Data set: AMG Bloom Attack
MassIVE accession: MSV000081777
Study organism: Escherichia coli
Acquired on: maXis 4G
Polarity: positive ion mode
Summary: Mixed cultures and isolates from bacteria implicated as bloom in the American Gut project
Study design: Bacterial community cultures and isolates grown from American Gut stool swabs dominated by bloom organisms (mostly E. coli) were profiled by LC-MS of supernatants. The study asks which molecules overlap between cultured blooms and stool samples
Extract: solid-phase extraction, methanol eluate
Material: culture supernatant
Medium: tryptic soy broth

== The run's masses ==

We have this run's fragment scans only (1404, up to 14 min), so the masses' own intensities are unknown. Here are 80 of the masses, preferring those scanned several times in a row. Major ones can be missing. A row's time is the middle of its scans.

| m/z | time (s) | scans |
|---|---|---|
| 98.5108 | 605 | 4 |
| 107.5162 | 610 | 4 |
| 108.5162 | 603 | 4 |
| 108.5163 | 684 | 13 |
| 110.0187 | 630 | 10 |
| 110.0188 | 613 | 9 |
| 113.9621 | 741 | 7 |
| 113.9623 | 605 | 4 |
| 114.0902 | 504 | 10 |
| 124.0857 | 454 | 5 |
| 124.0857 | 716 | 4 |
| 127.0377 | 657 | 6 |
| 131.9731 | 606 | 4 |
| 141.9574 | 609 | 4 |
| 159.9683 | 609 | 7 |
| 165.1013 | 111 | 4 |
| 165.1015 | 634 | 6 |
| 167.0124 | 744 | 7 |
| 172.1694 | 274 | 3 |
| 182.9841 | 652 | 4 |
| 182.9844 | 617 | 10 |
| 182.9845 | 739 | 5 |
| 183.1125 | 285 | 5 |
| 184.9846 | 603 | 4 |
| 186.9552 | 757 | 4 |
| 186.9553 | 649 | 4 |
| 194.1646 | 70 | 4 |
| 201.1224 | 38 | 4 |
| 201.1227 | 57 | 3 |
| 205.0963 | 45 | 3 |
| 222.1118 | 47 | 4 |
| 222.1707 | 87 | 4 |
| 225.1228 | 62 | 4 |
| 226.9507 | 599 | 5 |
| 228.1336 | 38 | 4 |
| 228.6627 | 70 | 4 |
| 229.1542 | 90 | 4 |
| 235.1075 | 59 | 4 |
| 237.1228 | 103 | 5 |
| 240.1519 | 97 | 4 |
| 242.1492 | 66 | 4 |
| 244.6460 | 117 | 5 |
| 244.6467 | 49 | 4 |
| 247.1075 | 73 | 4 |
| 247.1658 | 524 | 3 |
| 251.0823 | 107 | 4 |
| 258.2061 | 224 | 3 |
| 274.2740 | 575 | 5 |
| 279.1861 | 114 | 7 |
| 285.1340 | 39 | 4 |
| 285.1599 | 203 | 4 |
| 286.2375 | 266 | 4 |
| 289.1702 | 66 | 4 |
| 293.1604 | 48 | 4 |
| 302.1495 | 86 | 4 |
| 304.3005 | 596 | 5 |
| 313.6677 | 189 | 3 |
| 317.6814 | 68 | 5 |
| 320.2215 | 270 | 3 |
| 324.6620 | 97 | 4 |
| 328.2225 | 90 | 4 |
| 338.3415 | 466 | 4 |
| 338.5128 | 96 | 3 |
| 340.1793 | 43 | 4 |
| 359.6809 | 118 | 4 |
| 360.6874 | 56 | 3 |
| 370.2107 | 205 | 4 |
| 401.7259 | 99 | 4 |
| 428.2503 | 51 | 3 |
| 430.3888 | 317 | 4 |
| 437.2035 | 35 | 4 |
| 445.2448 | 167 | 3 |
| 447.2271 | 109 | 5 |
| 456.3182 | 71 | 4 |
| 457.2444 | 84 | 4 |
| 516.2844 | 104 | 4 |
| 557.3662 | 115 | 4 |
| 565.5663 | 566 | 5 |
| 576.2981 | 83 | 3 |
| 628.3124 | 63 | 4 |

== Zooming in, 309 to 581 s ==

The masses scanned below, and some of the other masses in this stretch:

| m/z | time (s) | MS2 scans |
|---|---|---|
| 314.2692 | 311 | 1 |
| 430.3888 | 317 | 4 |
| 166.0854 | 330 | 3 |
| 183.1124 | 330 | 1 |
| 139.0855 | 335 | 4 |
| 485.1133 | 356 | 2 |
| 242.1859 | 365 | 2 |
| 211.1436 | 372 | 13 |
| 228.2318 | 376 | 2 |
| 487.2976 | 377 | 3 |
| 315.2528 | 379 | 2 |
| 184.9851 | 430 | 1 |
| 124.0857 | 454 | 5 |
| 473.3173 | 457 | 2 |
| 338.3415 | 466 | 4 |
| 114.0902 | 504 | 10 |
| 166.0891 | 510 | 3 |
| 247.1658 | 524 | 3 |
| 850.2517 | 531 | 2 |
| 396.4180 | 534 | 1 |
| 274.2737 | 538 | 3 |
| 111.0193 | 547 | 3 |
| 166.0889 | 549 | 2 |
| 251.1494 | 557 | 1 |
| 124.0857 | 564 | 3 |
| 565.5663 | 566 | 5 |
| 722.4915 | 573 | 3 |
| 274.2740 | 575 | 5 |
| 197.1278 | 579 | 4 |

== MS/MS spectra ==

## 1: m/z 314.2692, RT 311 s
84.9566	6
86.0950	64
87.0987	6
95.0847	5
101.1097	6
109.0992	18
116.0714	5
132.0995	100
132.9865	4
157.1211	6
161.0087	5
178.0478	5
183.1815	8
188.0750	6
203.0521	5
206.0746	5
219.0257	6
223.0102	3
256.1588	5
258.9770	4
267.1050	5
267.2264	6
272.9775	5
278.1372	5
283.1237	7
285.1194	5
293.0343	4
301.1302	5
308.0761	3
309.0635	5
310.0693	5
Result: Ion C18H36NO3+, likely [M+H]+ of C18H35NO3; structure open. Some main peaks are unassigned, so the spectrum may be mixed.

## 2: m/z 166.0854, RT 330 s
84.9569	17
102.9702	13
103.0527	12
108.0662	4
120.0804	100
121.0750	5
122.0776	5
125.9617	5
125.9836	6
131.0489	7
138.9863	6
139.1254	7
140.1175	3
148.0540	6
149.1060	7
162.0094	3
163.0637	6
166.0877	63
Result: The ion is C9H12NO2+.
Peaks:
m/z 103.0527 C8H7+
m/z 120.0804 C8H10N+
m/z 131.0489 C9H7O+
m/z 166.0877 precursor
Ranked candidates:
Cinnamic acid, O=C(O)C=Cc1ccccc1 as [M+NH4]+: 0.22
Phenylalanine, NC(Cc1ccccc1)C(=O)O as [M+H]+: 0.11
2,3,5,6-tetrahydro-1H-indole-2-carboxylic acid, O=C(O)C1CC2=CCCC=C2N1 as [M+H]+: 0.05
something else: 0.62

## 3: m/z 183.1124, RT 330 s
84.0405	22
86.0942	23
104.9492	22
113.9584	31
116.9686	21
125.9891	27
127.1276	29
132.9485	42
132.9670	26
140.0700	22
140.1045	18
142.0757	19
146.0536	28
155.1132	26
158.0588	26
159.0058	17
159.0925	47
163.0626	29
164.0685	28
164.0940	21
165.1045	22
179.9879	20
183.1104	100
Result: Ion formula probably C9H15N2O2+. This scan alone may not settle the call.

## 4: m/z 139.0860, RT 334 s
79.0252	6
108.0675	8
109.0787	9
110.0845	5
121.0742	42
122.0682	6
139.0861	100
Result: Ion C7H11N2O+, likely [M+H]+ of C7H10N2O; structure open.
Peaks:
m/z 121.0742 C7H9N2+
m/z 139.0861 precursor
Ranked candidates for C7H10N2O [M+H]+:
2-(3-methylpyrazin-2-yl)ethanol, Cc1nccnc1CCO: 0.23
2-(6-methylpyrazin-2-yl)ethanol, Cc1cncc(CCO)n1: 0.21
2-(5-methylpyrazin-2-yl)ethanol, Cc1cnc(CCO)cn1: 0.05
3-(2-methyl-1H-imidazol-5-yl)prop-2-en-1-ol, Cc1ncc(C=CCO)[nH]1: 0.03
something else: 0.48

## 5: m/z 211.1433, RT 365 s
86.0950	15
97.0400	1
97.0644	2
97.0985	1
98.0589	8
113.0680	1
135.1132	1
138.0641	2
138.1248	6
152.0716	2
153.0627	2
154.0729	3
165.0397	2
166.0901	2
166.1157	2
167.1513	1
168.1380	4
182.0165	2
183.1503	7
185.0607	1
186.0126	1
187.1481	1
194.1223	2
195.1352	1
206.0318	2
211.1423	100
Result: The ion is C11H19N2O2+.
Peaks:
m/z 86.0950 C5H12N+
m/z 97.0400 C4H5N2O+
m/z 97.0644 C6H9O+
m/z 98.0589 C5H8NO+
m/z 135.1132 C5H15N2O2+
m/z 152.0716 C8H10NO2+
m/z 168.1380 C10H18NO+
m/z 183.1503 C10H19N2O+
m/z 211.1423 precursor
Ranked candidates for C11H18N2O2 [M+H]+:
Cyclo(proline-leucine), CC(C)CC1NC(=O)C2CCCN2C1=O: 0.34
CCCCC1NC(=O)C2CCCN2C1=O: 0.03
something else: 0.63

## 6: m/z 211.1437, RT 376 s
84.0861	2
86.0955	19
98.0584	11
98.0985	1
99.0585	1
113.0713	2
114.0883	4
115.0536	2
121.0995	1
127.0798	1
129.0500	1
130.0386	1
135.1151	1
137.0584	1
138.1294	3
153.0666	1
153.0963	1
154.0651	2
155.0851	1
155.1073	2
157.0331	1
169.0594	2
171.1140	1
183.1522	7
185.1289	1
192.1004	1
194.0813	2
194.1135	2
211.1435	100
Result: The ion is C11H19N2O2+. Likely class: Carboxylic acids and derivatives.
Peaks:
m/z 86.0955 C5H12N+
m/z 98.0584 C5H8NO+
m/z 113.0713 C5H9N2O+
m/z 115.0536 C9H7+
m/z 121.0995 C9H13+
m/z 135.1151 C10H15+
m/z 137.0584 C8H9O2+
m/z 153.0666 C7H9N2O2+
m/z 155.1073 C9H15O2+
m/z 171.1140 C8H15N2O2+
m/z 185.1289 C9H17N2O2+
m/z 211.1435 precursor
Ranked candidates for C11H18N2O2 [M+H]+:
Cyclo(proline-leucine), CC(C)CC1NC(=O)C2CCCN2C1=O: 0.15
CCCCC1NC(=O)C2CCCN2C1=O: 0.10
something else: 0.75

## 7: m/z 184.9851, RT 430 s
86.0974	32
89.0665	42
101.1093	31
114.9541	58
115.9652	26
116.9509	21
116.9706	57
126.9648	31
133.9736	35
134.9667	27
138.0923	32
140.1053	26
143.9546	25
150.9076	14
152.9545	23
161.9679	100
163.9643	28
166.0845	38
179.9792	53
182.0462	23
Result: Likely inorganic or metal-containing ion. This scan alone may not settle the call.

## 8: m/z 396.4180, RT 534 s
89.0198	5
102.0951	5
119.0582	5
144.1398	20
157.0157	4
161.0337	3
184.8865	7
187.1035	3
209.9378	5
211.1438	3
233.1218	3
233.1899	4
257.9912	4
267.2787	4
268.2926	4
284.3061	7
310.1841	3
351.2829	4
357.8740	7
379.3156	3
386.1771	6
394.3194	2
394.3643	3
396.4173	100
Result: Ion formula probably C26H54NO+. This scan alone may not settle the call.

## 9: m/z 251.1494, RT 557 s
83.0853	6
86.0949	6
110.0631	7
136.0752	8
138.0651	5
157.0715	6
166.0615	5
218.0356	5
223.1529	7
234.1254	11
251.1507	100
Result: Ion formula probably C12H19N4O2+. This scan alone may not settle the call.
Peaks:
m/z 83.0853 C6H11+
m/z 86.0949 C5H12N+
m/z 136.0752 C8H10NO+
m/z 138.0651 C6H8N3O+
m/z 157.0715 C5H9N4O2+
m/z 166.0615 C7H8N3O2+
m/z 223.1529 C11H19N4O+
m/z 234.1254 C12H16N3O2+
m/z 251.1507 precursor
Ranked candidates:
Cyclo(histidyl-leucyl), CC(C)CC1NC(=O)C(Cc2cnc[nH]2)NC1=O as [M+H]+: 0.21
Histidinyl-Leucine, CC(C)CC(NC(=O)C(N)Cc1c[nH]cn1)C(=O)O as [M+H-H2O]+: 0.04
CCC(C)C1NC(=O)C(Cc2cnc[nH]2)NC1=O as [M+H]+ (in silico): 0.04
3-tert-butyl-6-(1H-imidazol-5-ylmethyl)piperazine-2,5-dione, CC(C)(C)C1NC(=O)C(Cc2cnc[nH]2)NC1=O as [M+H]+: 0.03
something else: 0.68

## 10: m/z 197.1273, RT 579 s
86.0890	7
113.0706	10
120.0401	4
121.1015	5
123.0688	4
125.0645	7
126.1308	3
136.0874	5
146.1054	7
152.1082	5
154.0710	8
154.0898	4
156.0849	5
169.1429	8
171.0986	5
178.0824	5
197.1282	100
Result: Ion formula probably C10H17N2O2+. This scan alone may not settle the call.

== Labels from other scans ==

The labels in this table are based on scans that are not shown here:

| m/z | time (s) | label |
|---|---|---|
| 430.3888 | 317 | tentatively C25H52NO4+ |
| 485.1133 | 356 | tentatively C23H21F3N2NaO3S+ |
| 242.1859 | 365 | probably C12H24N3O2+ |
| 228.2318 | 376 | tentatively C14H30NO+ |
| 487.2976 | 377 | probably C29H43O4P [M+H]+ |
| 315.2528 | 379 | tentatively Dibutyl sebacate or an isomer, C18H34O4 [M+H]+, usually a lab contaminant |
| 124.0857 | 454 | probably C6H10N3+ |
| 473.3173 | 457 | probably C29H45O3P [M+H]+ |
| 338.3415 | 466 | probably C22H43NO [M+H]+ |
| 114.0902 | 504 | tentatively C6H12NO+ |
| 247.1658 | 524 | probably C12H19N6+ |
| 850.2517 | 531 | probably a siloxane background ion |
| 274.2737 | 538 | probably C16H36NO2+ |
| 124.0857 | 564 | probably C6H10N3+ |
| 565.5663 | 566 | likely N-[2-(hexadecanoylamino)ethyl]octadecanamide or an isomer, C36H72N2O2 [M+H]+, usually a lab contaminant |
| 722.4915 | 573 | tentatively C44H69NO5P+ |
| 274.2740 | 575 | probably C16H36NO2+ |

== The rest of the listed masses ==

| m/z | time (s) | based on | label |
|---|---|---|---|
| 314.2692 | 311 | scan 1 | probably C18H35NO3 [M+H]+ (the spectrum may be mixed) |
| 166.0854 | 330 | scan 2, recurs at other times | C9H12NO2+ (perhaps background, or a peak's tail) |
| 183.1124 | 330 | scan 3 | tentatively C9H15N2O2+ |
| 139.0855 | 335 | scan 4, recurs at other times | probably C7H10N2O [M+H]+ (perhaps background, or a peak's tail) |
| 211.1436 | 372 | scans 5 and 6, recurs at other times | C11H19N2O2+ (perhaps background, or a peak's tail) |
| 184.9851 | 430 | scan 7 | probably an inorganic or metal-containing ion |
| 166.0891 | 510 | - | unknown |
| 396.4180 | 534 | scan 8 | tentatively C26H54NO+ |
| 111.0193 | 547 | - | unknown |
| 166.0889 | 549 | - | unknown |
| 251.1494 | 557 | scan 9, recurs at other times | tentatively C12H19N4O2+ (perhaps background, or a peak's tail) |
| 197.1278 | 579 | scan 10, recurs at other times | tentatively C10H17N2O2+ (perhaps background, or a peak's tail) |